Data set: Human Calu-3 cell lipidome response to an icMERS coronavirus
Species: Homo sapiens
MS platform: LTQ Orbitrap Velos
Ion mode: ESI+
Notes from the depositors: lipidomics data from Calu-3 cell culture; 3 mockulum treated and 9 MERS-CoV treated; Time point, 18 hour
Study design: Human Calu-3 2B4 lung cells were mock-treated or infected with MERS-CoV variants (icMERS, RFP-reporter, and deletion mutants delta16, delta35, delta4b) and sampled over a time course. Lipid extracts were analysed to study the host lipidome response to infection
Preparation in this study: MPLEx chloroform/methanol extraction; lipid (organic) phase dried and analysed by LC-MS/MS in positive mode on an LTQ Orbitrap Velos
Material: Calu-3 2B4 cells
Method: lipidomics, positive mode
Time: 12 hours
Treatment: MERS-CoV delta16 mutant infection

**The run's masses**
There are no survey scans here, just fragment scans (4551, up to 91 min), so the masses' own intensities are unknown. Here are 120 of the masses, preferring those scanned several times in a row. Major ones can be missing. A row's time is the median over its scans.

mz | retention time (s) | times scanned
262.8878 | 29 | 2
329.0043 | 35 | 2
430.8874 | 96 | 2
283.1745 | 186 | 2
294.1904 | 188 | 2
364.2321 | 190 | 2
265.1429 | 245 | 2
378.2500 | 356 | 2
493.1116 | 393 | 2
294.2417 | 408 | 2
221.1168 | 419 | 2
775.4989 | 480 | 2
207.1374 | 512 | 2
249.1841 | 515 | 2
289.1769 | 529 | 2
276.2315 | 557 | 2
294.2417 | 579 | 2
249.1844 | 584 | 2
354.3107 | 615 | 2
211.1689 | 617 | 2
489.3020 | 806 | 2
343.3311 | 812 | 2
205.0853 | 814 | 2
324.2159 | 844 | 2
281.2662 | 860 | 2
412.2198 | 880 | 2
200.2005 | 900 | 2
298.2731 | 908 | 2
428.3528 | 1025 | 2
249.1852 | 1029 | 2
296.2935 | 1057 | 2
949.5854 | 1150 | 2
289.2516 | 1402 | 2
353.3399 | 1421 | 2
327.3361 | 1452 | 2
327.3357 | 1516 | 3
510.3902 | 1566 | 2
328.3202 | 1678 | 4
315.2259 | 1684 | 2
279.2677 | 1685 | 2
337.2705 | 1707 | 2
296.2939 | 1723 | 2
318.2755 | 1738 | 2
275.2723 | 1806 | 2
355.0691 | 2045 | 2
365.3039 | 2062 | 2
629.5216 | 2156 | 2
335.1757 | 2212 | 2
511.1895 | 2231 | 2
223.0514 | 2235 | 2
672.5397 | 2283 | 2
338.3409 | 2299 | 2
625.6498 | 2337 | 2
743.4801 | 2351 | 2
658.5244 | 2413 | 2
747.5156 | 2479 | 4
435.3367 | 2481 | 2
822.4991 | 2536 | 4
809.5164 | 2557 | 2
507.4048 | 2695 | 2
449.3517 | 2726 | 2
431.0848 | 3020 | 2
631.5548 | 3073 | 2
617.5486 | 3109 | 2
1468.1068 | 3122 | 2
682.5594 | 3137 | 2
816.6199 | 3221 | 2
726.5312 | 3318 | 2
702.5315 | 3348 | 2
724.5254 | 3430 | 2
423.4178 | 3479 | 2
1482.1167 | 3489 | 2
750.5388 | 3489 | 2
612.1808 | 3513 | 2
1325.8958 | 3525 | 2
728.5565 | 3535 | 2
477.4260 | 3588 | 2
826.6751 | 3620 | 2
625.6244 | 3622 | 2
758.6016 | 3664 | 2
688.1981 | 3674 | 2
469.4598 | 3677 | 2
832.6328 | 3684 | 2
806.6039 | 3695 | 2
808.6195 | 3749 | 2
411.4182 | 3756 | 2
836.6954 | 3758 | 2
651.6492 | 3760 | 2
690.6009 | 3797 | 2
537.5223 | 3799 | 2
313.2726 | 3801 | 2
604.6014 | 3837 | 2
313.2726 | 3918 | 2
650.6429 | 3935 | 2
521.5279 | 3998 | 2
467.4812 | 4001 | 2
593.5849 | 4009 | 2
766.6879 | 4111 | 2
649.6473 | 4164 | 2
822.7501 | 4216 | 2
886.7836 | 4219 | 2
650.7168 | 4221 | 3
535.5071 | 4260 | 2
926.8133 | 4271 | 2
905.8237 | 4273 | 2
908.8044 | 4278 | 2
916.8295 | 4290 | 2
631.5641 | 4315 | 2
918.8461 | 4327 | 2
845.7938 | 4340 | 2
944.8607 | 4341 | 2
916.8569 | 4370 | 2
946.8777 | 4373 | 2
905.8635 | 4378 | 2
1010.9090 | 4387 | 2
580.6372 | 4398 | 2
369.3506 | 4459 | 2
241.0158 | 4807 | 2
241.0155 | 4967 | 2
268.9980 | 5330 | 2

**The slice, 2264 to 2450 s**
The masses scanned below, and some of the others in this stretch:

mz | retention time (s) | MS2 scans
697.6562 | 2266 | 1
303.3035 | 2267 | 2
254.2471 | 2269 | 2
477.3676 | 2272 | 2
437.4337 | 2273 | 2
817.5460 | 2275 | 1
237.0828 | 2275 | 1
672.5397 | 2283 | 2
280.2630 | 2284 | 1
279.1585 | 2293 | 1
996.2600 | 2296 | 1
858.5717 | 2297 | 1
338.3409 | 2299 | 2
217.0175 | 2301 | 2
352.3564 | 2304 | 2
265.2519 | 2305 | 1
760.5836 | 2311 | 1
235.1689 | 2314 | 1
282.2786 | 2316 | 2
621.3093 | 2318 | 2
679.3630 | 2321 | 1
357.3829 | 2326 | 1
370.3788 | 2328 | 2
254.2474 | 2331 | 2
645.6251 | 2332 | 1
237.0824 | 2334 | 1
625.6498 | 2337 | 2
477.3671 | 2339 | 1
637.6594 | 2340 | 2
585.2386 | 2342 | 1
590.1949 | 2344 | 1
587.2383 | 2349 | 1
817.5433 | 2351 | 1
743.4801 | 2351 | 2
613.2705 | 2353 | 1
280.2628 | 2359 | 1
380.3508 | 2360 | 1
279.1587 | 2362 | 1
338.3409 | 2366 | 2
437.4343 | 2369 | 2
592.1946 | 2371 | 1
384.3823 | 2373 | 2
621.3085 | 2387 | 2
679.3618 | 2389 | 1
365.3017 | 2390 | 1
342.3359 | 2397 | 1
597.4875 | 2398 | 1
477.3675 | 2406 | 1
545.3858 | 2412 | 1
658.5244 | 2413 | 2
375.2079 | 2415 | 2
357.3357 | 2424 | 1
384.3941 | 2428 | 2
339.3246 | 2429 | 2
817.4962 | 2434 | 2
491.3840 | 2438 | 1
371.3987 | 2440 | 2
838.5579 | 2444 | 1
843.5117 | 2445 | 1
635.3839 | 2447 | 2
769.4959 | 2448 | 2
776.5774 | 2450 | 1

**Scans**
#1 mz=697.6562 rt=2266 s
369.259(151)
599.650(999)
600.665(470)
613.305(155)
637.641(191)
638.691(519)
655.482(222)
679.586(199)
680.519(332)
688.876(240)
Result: Ion formula C44H86N2NaO2+; adduct and structure open. Another ion of the same compound would help confirm this.

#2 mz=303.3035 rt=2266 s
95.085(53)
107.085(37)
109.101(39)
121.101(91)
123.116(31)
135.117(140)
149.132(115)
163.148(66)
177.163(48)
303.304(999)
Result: Ion formula C22H39+; adduct and structure open.
Assigned peaks:
- 95.085 C7H11+
- 107.085 C8H11+ (loss of C14H28)
- 109.101 C8H13+ (loss of C14H26)
- 121.101 C9H13+ (loss of C13H26)
- 123.116 C9H15+ (loss of C13H24)
- 135.117 C10H15+ (loss of C12H24)
- 149.132 C11H17+ (loss of C11H22)
- 163.148 C12H19+ (loss of C10H20)
- 177.163 C13H21+ (loss of C9H18)
- 303.304 precursor

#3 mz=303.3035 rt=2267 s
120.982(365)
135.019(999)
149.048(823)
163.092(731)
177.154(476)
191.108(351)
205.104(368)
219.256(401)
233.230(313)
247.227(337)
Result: Ion formula C22H39+; adduct and structure open. A better scan would help confirm this. Much of the strong signal is not assigned to this ion.

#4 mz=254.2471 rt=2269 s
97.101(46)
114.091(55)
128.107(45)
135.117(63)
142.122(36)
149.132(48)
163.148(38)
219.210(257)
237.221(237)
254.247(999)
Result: C16H32NO+; most likely C16H31NO as [M+H]+. No structure assigned. Likely class: Fatty Acyls.
Assigned peaks:
- 97.101 C7H13+ (loss of C9H19NO)
- 114.091 C6H12NO+ (loss of C10H20)
- 128.107 C7H14NO+ (loss of C9H18)
- 135.117 C10H15+
- 142.122 C8H16NO+ (loss of C8H16)
- 219.210 C16H27+ (loss of H2O + NH3)
- 237.221 C16H29O+ (loss of NH3)
- 254.247 precursor

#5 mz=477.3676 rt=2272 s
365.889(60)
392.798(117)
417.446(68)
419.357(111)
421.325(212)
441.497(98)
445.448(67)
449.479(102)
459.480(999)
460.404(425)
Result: Ion formula probably C28H49N2O4+. A better scan would help confirm this.

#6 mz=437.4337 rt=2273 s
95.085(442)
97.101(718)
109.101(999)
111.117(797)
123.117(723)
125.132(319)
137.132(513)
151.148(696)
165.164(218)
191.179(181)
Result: Ion formula C29H57O2+; adduct and structure open.
Assigned peaks:
- 95.085 C7H11+
- 97.101 C7H13+
- 109.101 C8H13+
- 111.117 C8H15+
- 123.117 C9H15+
- 125.132 C9H17+
- 137.132 C10H17+
- 151.148 C11H19+
- 165.164 C12H21+
- 191.179 C14H23+

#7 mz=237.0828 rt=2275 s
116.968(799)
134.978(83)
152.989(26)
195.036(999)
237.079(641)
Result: Likely inorganic or metal-containing ion.

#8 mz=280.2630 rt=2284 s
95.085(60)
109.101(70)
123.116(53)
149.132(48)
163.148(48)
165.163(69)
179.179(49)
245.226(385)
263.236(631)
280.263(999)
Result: Ion formula C18H34NO+; adduct and structure open.
Assigned peaks:
- 95.085 C7H11+ (loss of C11H23NO)
- 109.101 C8H13+ (loss of C10H21NO)
- 123.116 C9H15+ (loss of C9H19NO)
- 149.132 C11H17+ (loss of C7H17NO)
- 163.148 C12H19+ (loss of C6H15NO)
- 165.163 C12H21+ (loss of C6H13NO)
- 179.179 C13H23+ (loss of C5H11NO)
- 245.226 C18H29+ (loss of H2O + NH3)
- 263.236 C18H31O+ (loss of NH3)
- 280.263 precursor

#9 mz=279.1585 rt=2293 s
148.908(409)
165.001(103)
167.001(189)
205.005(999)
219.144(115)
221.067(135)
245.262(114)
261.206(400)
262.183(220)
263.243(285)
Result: Ion formula C16H23O4+; adduct and structure open. A better scan would help confirm this. Much of the strong signal is not assigned to this ion.

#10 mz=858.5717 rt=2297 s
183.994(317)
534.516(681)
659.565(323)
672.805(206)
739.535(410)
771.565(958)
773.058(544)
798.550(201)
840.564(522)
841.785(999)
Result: Neutral losses: H2O to 840.564, C2H4O2 to 798.550. No confident formula. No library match.

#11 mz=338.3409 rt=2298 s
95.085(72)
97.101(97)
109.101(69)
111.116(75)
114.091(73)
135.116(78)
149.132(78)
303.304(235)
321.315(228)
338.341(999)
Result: [M+H]+ of FA 22:1 amide, C22H43NO; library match, given at the level the spectrum supports. Belongs to fatty acid amide.
Assigned peaks:
- 97.101 C7H13+
- 109.101 C8H13+
- 111.116 C8H15+
- 114.091 C6H12NO+
- 135.116 C10H15+
- 149.132 C11H17+
- 303.304 C22H39+ (loss of H2O + NH3)
- 321.315 C22H41O+ (loss of NH3)
- 338.341 precursor

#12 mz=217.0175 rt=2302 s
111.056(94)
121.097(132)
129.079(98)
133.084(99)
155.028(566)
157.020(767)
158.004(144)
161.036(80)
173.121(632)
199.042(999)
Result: No confident formula. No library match.

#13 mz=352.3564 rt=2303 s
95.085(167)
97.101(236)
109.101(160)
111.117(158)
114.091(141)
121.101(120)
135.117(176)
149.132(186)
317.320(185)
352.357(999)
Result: C23H46NO+; most likely C23H45NO as [M+H]+. No structure assigned. Likely class: Fatty Acyls.
Assigned peaks:
- 95.085 C7H11+
- 97.101 C7H13+
- 109.101 C8H13+
- 111.117 C8H15+
- 114.091 C6H12NO+
- 121.101 C9H13+
- 135.117 C10H15+
- 149.132 C11H17+
- 317.320 C23H41+ (loss of H2O + NH3)
- 352.357 precursor

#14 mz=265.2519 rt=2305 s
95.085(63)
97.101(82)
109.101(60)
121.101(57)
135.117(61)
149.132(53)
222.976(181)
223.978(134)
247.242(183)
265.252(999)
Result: Ion formula C18H33O+; adduct and structure open. Likely class: Fatty Acyls.
Assigned peaks:
- 95.085 C7H11+ (loss of C11H22O)
- 97.101 C7H13+ (loss of C11H20O)
- 109.101 C8H13+ (loss of C10H20O)
- 121.101 C9H13+ (loss of C9H20O)
- 135.117 C10H15+ (loss of C8H18O)
- 149.132 C11H17+ (loss of C7H16O)
- 247.242 C18H31+ (loss of H2O)
- 265.252 precursor

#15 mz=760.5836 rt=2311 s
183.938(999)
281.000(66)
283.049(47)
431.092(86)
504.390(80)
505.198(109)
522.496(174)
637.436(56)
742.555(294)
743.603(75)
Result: Ion formula probably C42H83NO8P+. A better scan would help confirm this. Much of the strong signal is not assigned to this ion.

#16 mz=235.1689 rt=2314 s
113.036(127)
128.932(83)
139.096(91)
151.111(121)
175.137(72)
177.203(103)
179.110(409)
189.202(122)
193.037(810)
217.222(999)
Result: Ion formula probably C15H23O2+. A better scan would help confirm this. Much of the strong signal is not assigned to this ion.

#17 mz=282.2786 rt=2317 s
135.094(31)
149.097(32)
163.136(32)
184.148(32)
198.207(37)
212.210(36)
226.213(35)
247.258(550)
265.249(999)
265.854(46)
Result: Ion formula probably C18H36NO+.

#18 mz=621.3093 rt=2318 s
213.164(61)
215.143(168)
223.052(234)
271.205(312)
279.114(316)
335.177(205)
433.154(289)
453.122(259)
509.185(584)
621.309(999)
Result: C33H51O7P2+; most likely C33H50O7P2 as [M+H]+. No structure assigned. Likely class: Benzene and substituted derivatives.
Assigned peaks:
- 213.164 C16H21+
- 215.143 C15H19O+
- 223.052 C11H12O3P+
- 271.205 C19H27O+
- 279.114 C15H20O3P+
- 335.177 C19H28O3P+
- 433.154 C19H31O7P2+ (loss of C14H20)
- 453.122 C21H27O7P2+ (loss of C12H24)
- 509.185 C25H35O7P2+ (loss of C8H16)
- 621.309 precursor

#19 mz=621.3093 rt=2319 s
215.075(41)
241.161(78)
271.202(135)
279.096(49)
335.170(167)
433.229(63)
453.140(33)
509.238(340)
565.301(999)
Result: Ion formula C33H51O7P2+; adduct and structure open. A better scan would help confirm this. Much of the strong signal is not assigned to this ion.

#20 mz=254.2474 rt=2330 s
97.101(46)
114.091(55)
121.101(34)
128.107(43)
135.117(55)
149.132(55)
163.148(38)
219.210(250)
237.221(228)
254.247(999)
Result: C16H32NO+; most likely C16H31NO as [M+H]+. No structure assigned. Likely class: Fatty Acyls.
Assigned peaks:
- 97.101 C7H13+ (loss of C9H19NO)
- 114.091 C6H12NO+ (loss of C10H20)
- 121.101 C9H13+
- 128.107 C7H14NO+ (loss of C9H18)
- 135.117 C10H15+
- 219.210 C16H27+ (loss of H2O + NH3)
- 237.221 C16H29O+ (loss of NH3)
- 254.247 precursor

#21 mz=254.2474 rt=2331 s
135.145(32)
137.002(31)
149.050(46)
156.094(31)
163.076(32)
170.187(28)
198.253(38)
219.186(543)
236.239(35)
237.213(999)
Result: Ion formula C16H32NO+; adduct and structure open. A better scan would help confirm this. Much of the strong signal is not assigned to this ion.

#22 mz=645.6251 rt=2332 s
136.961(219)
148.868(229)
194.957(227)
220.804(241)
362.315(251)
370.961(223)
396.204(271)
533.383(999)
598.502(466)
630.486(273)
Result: Likely inorganic or metal-containing ion.

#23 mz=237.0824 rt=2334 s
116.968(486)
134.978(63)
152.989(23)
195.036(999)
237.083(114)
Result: Likely inorganic or metal-containing ion.

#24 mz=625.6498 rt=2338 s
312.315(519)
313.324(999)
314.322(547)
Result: Ion formula probably C40H83N2O2+. What was isolated is the M+2 isotope of that ion.

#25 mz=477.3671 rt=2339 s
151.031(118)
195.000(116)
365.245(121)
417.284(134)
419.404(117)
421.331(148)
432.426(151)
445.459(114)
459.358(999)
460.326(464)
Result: Ion formula probably C28H49N2O4+.

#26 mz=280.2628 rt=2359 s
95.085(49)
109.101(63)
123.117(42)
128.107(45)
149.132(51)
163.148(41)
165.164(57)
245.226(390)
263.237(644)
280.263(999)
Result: Ion formula C18H34NO+; adduct and structure open.
Assigned peaks:
- 95.085 C7H11+ (loss of C11H23NO)
- 109.101 C8H13+ (loss of C10H21NO)
- 123.117 C9H15+ (loss of C9H19NO)
- 128.107 C7H14NO+ (loss of C11H20)
- 149.132 C11H17+ (loss of C7H17NO)
- 163.148 C12H19+ (loss of C6H15NO)
- 165.164 C12H21+ (loss of C6H13NO)
- 245.226 C18H29+ (loss of H2O + NH3)
- 263.237 C18H31O+ (loss of NH3)
- 280.263 precursor

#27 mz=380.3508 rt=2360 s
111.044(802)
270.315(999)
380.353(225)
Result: C24H46NO2+; most likely C24H45NO2 as [M+H]+. No structure assigned.
Assigned peaks:
- 111.044 C6H7O2+
- 270.315 C18H40N+ (loss of C6H6O2)
- 380.353 precursor
Candidates for C24H45NO2 [M+H]+, with the chance of each:
- CCCCCCCCCCCCCCCCCCNCc1ccc(CO)o1 (in silico): 0.23
- not listed: 0.77

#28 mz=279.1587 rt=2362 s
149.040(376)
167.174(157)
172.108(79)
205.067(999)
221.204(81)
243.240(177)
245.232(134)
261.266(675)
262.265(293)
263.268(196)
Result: Ion formula C16H23O4+; adduct and structure open. A better scan would help confirm this. Much of the strong signal is not assigned to this ion.

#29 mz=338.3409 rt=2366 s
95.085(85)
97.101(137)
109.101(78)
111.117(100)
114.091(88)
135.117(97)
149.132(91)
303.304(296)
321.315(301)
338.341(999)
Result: Lipid FA 22:1 amide (C22H43NO, [M+H]+), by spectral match. Compound class: fatty acid amide.
Assigned peaks:
- 97.101 C7H13+
- 109.101 C8H13+
- 111.117 C8H15+
- 114.091 C6H12NO+
- 135.117 C10H15+
- 149.132 C11H17+
- 303.304 C22H39+ (loss of H2O + NH3)
- 321.315 C22H41O+ (loss of NH3)
- 338.341 precursor

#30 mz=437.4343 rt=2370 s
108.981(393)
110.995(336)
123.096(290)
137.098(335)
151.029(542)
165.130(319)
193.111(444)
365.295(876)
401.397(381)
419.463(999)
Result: Ion formula C29H57O2+; adduct and structure open. A better scan would help confirm this. Much of the strong signal is not assigned to this ion.

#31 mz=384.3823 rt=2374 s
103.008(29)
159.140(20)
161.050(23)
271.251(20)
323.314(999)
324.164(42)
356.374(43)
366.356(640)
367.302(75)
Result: Ion formula C24H50NO2+; adduct and structure open. Much of the strong signal is not assigned to this ion.

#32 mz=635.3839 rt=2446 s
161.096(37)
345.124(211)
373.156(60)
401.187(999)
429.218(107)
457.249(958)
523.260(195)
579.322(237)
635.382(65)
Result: Neutral losses: C4H8 to 579.322. Candidate ion formulas, none certain: C39H56O5P+ 0.50; C29H55N4O11+ 0.14. If right, neutral C39H55O5P, [M+H]+. Under C39H56O5P+: peaks explained: 579.322 C35H48O5P+, 523.260 C31H40O5P+, 457.249 C27H38O4P+, 429.218 C25H34O4P+, 401.187 C23H30O4P+, 373.156 C21H26O4P+, 345.124 C19H22O4P+. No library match.

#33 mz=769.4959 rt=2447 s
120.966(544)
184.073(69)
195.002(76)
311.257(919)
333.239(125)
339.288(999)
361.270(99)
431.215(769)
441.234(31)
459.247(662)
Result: Ion formula probably C40H75NaO10P+. Likely class: Glycerophospholipids.
Assigned peaks:
- 195.002 C3H9NaO6P+
- 311.257 C19H35O3+
- 333.239 C19H34NaO3+
- 339.288 C21H39O3+
- 361.270 C21H38NaO3+
- 431.215 C19H37NaO7P+
- 459.247 C21H41NaO7P+

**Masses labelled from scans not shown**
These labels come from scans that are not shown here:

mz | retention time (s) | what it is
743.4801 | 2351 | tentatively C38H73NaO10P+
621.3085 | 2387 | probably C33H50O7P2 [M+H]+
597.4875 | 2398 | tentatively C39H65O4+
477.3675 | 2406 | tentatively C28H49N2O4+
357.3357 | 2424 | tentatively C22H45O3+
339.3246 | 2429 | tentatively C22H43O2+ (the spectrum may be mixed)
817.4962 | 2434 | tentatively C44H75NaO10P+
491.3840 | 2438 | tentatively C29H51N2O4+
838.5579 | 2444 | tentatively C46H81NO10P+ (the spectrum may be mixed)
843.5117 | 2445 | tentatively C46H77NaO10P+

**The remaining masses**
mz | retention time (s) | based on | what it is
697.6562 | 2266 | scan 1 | probably C44H86N2NaO2+
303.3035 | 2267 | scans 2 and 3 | C22H39+
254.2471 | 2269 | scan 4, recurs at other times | probably C16H31NO [M+H]+ (perhaps background, or a peak's tail)
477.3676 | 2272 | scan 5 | tentatively C28H49N2O4+
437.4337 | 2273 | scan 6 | C29H57O2+
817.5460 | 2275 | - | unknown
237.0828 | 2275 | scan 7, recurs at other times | probably an inorganic or metal-containing ion (perhaps background, or a peak's tail)
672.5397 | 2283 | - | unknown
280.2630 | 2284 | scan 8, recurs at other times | C18H34NO+ (perhaps background, or a peak's tail)
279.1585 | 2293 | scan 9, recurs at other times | probably C16H23O4+ (the spectrum may be mixed) (perhaps background, or a peak's tail)
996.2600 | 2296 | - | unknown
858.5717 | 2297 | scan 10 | unknown
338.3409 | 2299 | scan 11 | putatively FA 22:1 amide, C22H43NO [M+H]+, usually a lab contaminant
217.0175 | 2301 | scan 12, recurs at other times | unknown (perhaps background, or a peak's tail)
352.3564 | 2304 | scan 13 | probably C23H45NO [M+H]+
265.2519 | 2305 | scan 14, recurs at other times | C18H33O+ (perhaps background, or a peak's tail)
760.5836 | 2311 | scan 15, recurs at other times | tentatively C42H83NO8P+ (the spectrum may be mixed) (perhaps background, or a peak's tail)
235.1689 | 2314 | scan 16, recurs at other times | tentatively C15H23O2+ (the spectrum may be mixed) (perhaps background, or a peak's tail)
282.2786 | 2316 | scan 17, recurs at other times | tentatively C18H36NO+ (perhaps background, or a peak's tail)
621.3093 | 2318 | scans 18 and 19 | probably C33H50O7P2 [M+H]+
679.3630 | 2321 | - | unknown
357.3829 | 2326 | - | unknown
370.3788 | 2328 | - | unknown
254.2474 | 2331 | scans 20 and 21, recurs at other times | probably C16H31NO [M+H]+ (perhaps background, or a peak's tail)
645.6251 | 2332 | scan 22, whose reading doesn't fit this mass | unknown
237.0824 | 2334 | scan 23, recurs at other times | probably an inorganic or metal-containing ion (perhaps background, or a peak's tail)
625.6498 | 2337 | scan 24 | perhaps an isotope peak of C40H83N2O2+
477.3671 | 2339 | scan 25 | tentatively C28H49N2O4+
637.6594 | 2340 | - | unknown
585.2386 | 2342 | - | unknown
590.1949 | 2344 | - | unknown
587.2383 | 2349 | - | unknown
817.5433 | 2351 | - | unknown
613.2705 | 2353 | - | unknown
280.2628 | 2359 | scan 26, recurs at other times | C18H34NO+ (perhaps background, or a peak's tail)
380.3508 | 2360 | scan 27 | probably C24H45NO2 [M+H]+
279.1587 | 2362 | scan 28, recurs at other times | probably C16H23O4+ (the spectrum may be mixed) (perhaps background, or a peak's tail)
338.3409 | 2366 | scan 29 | putatively FA 22:1 amide, C22H43NO [M+H]+, usually a lab contaminant
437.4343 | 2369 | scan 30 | probably C29H57O2+ (the spectrum may be mixed)
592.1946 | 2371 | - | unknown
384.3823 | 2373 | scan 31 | probably C24H50NO2+ (the spectrum may be mixed)
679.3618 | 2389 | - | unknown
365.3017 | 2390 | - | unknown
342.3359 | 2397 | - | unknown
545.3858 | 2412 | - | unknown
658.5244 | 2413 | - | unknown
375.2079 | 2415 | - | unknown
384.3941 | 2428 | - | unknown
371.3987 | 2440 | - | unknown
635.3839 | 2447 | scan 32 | unknown
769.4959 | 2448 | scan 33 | tentatively C40H75NaO10P+
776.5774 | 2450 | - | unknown